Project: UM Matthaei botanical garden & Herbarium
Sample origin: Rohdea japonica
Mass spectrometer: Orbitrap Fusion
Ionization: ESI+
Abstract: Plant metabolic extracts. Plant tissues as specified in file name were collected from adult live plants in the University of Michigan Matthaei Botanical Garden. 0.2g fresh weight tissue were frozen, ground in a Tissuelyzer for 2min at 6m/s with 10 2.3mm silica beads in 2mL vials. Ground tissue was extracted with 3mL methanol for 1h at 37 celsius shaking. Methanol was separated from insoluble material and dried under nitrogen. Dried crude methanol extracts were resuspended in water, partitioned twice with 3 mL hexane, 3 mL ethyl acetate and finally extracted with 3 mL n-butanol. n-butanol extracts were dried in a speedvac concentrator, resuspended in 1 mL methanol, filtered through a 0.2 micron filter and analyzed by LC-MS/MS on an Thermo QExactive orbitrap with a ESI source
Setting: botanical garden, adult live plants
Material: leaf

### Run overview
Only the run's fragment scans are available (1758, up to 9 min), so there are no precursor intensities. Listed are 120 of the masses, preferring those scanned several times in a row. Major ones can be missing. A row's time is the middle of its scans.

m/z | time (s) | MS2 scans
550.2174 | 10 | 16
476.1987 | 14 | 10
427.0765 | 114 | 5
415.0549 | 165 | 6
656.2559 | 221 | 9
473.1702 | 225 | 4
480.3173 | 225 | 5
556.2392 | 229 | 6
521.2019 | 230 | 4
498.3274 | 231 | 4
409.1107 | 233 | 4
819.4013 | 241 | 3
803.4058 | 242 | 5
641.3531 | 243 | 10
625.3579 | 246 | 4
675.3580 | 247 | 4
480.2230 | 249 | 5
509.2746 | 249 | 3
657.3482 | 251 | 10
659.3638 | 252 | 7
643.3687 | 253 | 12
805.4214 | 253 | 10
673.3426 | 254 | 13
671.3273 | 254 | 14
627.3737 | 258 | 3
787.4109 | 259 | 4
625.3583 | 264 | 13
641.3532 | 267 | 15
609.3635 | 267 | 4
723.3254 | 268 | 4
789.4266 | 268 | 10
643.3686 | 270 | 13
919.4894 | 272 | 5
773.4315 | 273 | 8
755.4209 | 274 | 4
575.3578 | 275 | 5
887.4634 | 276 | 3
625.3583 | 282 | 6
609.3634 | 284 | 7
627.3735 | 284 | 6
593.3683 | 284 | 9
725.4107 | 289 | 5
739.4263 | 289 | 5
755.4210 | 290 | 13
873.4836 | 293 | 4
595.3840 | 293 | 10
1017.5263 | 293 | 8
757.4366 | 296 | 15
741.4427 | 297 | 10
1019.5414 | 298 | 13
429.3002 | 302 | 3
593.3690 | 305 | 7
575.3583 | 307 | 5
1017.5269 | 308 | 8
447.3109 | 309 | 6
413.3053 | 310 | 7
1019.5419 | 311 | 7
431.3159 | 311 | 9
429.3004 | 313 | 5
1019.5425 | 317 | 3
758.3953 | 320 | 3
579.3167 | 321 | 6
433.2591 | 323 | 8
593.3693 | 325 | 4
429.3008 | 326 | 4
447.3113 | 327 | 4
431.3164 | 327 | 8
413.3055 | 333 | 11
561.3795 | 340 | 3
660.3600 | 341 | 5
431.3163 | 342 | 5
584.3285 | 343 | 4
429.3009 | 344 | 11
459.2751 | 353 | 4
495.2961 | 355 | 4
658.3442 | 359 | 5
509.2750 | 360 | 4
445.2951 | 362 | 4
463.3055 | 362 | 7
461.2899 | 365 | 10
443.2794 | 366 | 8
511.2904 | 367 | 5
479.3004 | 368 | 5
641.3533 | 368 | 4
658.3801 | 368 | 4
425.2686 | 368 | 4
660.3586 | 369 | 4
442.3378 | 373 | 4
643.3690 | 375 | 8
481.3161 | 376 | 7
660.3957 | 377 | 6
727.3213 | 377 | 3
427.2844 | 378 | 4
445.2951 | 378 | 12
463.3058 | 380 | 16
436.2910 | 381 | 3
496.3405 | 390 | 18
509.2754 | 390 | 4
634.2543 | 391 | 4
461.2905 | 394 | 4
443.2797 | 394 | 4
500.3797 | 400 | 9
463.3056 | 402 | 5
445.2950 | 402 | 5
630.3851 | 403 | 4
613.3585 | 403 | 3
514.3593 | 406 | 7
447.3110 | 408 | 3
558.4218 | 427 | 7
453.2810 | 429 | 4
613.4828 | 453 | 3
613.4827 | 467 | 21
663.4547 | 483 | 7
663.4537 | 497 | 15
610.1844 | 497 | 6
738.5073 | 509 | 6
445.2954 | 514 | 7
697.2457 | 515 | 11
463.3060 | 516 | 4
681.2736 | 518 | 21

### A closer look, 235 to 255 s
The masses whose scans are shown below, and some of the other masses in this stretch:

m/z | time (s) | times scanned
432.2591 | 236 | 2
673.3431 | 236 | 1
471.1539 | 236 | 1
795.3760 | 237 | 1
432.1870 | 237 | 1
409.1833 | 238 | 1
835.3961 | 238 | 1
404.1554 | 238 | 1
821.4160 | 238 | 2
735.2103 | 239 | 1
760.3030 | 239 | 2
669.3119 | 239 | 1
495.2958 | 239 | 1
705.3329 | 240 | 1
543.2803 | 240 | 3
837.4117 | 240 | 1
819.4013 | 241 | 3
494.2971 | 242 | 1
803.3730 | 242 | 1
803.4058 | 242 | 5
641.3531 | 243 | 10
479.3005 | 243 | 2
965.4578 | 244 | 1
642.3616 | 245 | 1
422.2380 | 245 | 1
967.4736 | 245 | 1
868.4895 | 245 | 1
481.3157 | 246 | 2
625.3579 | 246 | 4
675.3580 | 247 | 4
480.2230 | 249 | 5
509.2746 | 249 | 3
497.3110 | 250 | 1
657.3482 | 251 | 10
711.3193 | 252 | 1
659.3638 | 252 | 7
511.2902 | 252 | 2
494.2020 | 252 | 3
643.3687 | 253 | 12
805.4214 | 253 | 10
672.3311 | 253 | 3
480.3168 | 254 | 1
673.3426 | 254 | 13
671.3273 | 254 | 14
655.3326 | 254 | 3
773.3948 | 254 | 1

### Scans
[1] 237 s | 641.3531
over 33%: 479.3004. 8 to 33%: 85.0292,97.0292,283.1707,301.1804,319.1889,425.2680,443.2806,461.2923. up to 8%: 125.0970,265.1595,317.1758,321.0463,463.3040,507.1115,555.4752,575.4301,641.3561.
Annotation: Mass differences fit C6H10O5 to 479.3004. Fragments: 479.3004 C27H43O7+, 85.0292 C4H5O2+. Ion C33H53O12+, likely [M+H]+ of C33H52O12; structure open. Class: Steroids and steroid derivatives.

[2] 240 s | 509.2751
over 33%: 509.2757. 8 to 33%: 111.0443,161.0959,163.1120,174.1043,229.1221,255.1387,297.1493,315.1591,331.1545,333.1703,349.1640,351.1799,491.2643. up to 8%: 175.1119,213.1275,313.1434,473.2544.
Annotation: Mass differences fit H2O to 491.2643, 2 H2O to 473.2544. Fragments: 333.1703 C19H25O5+, 315.1591 C19H23O4+, 229.1221 C15H17O2+, 163.1120 C11H15O+. Best ion formula, uncertain: C27H41O9+.

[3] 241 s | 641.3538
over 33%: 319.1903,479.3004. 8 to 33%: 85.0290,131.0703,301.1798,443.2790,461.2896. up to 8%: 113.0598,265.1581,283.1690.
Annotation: Peaks explained: 479.3004 C27H43O7+, 461.2896 C27H41O6+, 319.1903 C19H27O4+. Ion C33H53O12+, likely [M+H]+ of C33H52O12; structure open.

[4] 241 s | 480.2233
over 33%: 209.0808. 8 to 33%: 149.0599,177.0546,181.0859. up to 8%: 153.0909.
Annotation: Assigned product ions: 209.0808 C11H13O4+, 181.0859 C10H13O3+, 177.0546 C10H9O3+, 149.0599 C9H9O2+. Ion C24H34NO9+, likely [M+NH4]+ of C24H30O9; structure open.

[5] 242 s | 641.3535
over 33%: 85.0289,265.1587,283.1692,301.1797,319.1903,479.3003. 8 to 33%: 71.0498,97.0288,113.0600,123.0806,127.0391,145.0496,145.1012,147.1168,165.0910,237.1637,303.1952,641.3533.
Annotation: Assigned ions: 479.3003 C27H43O7+, 319.1903 C19H27O4+. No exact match. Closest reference: (1beta,3beta,9xi,11alpha,14xi)-1,3,11-Trihydroxyfurosta-5,20(22),25-trien-27-yl beta-D-glucopyranoside, C=C(CCC1=C(C)C2C(CC3C4CC=C5CC(O)CC(O)C5(C)C4C(O)CC32C)O1)COC1OC(CO)C(O)C(O)C1O ([M+H]+ 607.3477), shifted by +34.0055 (+H2O2). Ion C33H53O12+, neutral C33H52O12. The link is tentative.

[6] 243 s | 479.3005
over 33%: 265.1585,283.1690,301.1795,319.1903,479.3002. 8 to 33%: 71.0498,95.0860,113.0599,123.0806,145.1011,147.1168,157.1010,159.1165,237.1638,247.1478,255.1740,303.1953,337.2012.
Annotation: Fragment formulas: 319.1903 C19H27O4+, 303.1953 C19H27O3+, 301.1795 C19H25O3+, 237.1638 C18H21+, 147.1168 C11H15+, 123.0806 C8H11O+. The ion is C27H43O7+. Possibly formed in the source.

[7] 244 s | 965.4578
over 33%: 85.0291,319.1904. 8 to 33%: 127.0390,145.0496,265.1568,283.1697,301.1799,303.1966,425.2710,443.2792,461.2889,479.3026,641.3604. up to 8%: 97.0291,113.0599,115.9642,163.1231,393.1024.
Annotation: Small ions: 163.1231 C10H15N2+, 145.0496 C6H9O4+, 127.0390 C6H7O3+, 113.0599 C6H9O2+. No formula scored well. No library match.

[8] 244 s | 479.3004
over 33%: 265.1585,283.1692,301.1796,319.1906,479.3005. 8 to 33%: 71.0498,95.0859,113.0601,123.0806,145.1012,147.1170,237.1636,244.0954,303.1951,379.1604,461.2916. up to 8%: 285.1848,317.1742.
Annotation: Assigned product ions: 319.1906 C19H27O4+, 301.1796 C19H25O3+. Ion C27H43O7+, likely [M+H]+ of C27H42O7; structure open.

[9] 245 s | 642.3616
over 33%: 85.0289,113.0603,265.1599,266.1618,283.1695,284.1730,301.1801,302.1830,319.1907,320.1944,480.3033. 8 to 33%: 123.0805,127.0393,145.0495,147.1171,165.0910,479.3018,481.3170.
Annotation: Small ions: 147.1171 C11H15+, 145.0495 C6H9O4+, 127.0393 C6H7O3+, 123.0805 C8H11O+. No formula scored well. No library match.

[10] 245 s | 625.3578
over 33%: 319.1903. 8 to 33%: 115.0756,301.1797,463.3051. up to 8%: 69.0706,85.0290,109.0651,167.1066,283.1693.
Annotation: Mass differences fit C6H10O5 to 463.3051. Fragments: 463.3051 C27H43O6+, 319.1903 C19H27O4+, 301.1797 C19H25O3+, 167.1066 C10H15O2+, 115.0756 C6H11O2+, 85.0290 C4H5O2+. Ion C33H53O11+, likely [M+H]+ of C33H52O11; structure open.

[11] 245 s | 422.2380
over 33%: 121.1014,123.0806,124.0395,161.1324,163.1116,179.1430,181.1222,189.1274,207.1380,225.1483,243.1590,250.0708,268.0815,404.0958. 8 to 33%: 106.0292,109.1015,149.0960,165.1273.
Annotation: Best ion formula, uncertain: C19H36NO9+. Another ion of the same compound would help confirm this.

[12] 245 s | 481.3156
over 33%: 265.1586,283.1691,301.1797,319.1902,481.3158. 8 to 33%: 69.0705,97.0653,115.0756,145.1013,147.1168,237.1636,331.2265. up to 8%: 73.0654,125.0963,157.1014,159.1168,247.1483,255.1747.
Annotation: Fragments: 319.1902 C19H27O4+, 147.1168 C11H15+, 69.0705 C5H9+. Ion C27H45O7+, likely [M+H]+ of C27H44O7; structure open.

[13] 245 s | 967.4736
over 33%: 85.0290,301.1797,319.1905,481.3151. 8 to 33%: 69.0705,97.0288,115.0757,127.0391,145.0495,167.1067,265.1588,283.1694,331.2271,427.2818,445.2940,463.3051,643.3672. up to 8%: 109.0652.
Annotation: Mass differences fit C12H20O10 to 643.3672. Peaks explained: 481.3151 C27H45O7+, 319.1905 C19H27O4+. Best ion formula, uncertain: C45H75O22+.

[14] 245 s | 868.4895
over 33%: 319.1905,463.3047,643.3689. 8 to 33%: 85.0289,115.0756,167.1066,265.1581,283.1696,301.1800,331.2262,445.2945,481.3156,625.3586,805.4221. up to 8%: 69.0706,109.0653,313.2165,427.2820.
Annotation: Small ions: 115.0756 C6H11O2+, 85.0289 C4H5O2+. No formula scored well. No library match.

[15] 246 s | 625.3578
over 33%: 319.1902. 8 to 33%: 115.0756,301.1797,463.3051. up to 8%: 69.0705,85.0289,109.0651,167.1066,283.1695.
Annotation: Mass differences fit C6H10O5 to 463.3051. Peaks explained: 463.3051 C27H43O6+, 319.1902 C19H27O4+, 301.1797 C19H25O3+, 115.0756 C6H11O2+. Ion C33H53O11+, likely [M+H]+ of C33H52O11; structure open.

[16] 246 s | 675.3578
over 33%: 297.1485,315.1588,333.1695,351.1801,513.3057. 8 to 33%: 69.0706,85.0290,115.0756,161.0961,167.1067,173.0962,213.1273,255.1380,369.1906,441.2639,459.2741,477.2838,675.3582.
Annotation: Mass differences fit C6H10O5 to 513.3057. Small ions: 167.1067 C10H15O2+, 115.0756 C6H11O2+. Candidate ion formulas, none certain: C37H57O7P2+, score 0.16. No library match.

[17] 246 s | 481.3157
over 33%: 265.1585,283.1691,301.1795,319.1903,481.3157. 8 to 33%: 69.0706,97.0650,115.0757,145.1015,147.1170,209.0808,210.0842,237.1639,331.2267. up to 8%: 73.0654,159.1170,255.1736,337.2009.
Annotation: Peaks explained: 319.1903 C19H27O4+, 69.0706 C5H9+. Ion C27H45O7+, likely [M+H]+ of C27H44O7; structure open.

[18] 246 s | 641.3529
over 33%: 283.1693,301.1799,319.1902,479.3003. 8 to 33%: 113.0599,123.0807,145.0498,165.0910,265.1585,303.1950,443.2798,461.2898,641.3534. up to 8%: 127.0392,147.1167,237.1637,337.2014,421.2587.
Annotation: Fragment formulas: 479.3003 C27H43O7+, 319.1902 C19H27O4+, 303.1950 C19H27O3+, 301.1799 C19H25O3+, 283.1693 C19H23O2+, 265.1585 C19H21O+. Ion C33H53O12+, likely [M+H]+ of C33H52O12; structure open.

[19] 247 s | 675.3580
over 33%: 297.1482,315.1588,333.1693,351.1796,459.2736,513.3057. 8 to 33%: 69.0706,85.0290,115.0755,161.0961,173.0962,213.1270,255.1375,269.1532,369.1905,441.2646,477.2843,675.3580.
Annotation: Mass differences fit C6H10O5 to 513.3057. Small ions: 115.0755 C6H11O2+. Candidate ion formulas, none certain: C37H57O7P2+, score 0.18. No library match.

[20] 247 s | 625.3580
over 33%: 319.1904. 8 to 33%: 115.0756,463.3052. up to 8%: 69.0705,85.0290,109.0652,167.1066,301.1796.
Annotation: Mass differences fit C6H10O5 to 463.3052. Peaks explained: 463.3052 C27H43O6+, 319.1904 C19H27O4+, 115.0756 C6H11O2+. Ion C33H53O11+, likely [M+H]+ of C33H52O11; structure open.

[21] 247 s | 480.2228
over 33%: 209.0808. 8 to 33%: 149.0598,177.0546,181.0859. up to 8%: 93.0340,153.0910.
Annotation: Fragment formulas: 209.0808 C11H13O4+, 181.0859 C10H13O3+, 177.0546 C10H9O3+. Ion C24H34NO9+, likely [M+NH4]+ of C24H30O9; structure open.

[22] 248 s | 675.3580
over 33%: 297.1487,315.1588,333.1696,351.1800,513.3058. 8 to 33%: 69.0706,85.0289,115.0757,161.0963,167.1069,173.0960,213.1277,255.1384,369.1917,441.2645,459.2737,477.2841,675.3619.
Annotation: Mass differences fit C6H10O5 to 513.3058. Small ions: 167.1069 C10H15O2+, 115.0757 C6H11O2+, 85.0289 C4H5O2+. Candidate ion formulas, none certain: C37H57O7P2+, score 0.17. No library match.

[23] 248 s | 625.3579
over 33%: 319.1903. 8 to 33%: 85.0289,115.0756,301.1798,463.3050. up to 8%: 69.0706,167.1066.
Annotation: Mass differences fit C6H10O5 to 463.3050. Ion C33H53O11+, likely [M+H]+ of C33H52O11; structure open.

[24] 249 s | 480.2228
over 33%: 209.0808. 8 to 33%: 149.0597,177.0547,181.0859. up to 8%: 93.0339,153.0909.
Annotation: Fragment formulas: 209.0808 C11H13O4+, 181.0859 C10H13O3+, 177.0547 C10H9O3+, 149.0597 C9H9O2+. Ion C24H34NO9+, likely [M+NH4]+ of C24H30O9; structure open.

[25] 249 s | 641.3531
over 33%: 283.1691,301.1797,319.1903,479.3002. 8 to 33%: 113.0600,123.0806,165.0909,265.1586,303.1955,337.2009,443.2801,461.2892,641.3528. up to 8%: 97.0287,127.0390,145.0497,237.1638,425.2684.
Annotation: Peaks explained: 479.3002 C27H43O7+, 319.1903 C19H27O4+. Ion C33H53O12+, likely [M+H]+ of C33H52O12; structure open.

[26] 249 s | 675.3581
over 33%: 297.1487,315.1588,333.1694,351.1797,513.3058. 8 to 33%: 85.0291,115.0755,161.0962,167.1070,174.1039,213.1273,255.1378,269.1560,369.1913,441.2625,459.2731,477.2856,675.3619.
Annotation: Mass differences fit C6H10O5 to 513.3058. Best ion formula, uncertain: C33H55O14+. Another ion of the same compound would help confirm this.

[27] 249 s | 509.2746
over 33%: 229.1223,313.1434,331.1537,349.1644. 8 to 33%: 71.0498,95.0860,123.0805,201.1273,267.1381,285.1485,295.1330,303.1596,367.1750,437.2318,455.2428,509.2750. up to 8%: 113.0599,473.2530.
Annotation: Fragments: 331.1537 C19H23O5+, 229.1223 C15H17O2+. C27H40O9, [M+H]+: C1OC2(CCC1=C)OC1CC3C4C(=O)C(O)C5(O)C(O)C(O)C(O)C(O)C5(C)C4CCC3(C)C1C2C or an isomer (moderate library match).

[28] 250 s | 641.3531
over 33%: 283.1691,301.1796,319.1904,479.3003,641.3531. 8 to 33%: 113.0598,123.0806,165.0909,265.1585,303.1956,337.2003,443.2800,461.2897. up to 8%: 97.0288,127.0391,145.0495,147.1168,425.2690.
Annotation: Fragment formulas: 479.3003 C27H43O7+, 319.1904 C19H27O4+, 301.1796 C19H25O3+, 283.1691 C19H23O2+. Ion C33H53O12+, likely [M+H]+ of C33H52O12; structure open. Class: Steroids and steroid derivatives.

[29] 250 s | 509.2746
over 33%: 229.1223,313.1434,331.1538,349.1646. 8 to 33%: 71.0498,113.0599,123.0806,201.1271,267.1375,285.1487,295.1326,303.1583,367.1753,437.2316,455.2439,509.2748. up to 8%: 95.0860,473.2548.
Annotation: Fragment formulas: 331.1538 C19H23O5+, 229.1223 C15H17O2+. Level 3: C27H40O9 | [M+H]+ | C=C1CCC2(OC1)OC1CC3C4C(=O)C(O)C5(O)C(O)C(O)C(O)C(O)C5(C)C4CCC3(C)C1C2C or isomer

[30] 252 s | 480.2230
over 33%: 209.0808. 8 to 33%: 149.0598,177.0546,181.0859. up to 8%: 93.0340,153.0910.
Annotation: Assigned ions: 209.0808 C11H13O4+, 177.0546 C10H9O3+. Ion C24H34NO9+, likely [M+NH4]+ of C24H30O9; structure open.

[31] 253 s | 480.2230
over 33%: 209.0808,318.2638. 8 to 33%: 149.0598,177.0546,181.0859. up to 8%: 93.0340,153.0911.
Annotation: Peaks explained: 209.0808 C11H13O4+, 181.0859 C10H13O3+, 177.0546 C10H9O3+, 153.0911 C9H13O2+, 149.0598 C9H9O2+, 93.0340 C6H5O+. Ion C24H34NO9+, likely [M+NH4]+ of C24H30O9; structure open.

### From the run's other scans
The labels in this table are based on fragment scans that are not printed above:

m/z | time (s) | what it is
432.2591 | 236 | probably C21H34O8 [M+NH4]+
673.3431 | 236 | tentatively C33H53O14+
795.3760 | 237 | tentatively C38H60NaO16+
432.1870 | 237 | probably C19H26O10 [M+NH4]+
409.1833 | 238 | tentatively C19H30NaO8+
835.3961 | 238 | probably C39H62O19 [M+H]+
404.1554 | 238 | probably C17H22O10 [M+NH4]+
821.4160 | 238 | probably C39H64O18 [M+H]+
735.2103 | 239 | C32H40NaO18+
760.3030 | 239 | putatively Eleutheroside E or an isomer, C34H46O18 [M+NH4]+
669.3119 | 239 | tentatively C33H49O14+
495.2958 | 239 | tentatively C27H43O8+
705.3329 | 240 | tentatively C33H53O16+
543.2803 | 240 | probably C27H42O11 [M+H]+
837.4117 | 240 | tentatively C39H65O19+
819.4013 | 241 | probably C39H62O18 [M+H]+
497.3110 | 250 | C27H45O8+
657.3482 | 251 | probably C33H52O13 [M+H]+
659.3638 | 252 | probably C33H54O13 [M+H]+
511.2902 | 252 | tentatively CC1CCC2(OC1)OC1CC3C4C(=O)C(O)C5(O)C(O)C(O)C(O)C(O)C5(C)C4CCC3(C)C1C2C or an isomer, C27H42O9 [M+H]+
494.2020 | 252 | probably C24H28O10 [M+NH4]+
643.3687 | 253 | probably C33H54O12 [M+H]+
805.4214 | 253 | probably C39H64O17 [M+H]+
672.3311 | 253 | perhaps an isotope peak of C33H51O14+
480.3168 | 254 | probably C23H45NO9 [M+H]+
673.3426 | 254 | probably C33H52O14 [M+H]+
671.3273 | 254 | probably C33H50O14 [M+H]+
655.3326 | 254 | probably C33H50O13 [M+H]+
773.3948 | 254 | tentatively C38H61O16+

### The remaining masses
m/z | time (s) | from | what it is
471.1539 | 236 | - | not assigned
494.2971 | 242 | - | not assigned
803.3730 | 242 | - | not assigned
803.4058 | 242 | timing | probably [M+H-H2O]+ of the molecule that gives 821.4160 (C39H64O18)
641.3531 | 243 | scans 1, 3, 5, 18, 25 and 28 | probably C33H52O12 [M+H]+
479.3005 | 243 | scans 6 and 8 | probably C27H42O7 [M+H]+
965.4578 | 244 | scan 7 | not assigned
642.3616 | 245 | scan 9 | not assigned
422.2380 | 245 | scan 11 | tentatively C19H36NO9+
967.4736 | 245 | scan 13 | tentatively C45H75O22+
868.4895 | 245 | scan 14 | not assigned
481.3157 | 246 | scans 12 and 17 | probably C27H44O7 [M+H]+
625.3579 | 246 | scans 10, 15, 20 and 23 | probably C33H52O11 [M+H]+
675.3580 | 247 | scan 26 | tentatively C33H55O14+
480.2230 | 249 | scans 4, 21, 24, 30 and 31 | probably C24H30O9 [M+NH4]+
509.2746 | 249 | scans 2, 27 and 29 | tentatively C=C1CCC2(OC1)OC1CC3C4C(=O)C(O)C5(O)C(O)C(O)C(O)C(O)C5(C)C4CCC3(C)C1C2C or an isomer, C27H40O9 [M+H]+
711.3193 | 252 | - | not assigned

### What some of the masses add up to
- At 238 s, 2 masses probably come from one molecule, C39H64O18: 821.4160 [M+H]+ and 803.4058 [M+H-H2O]+.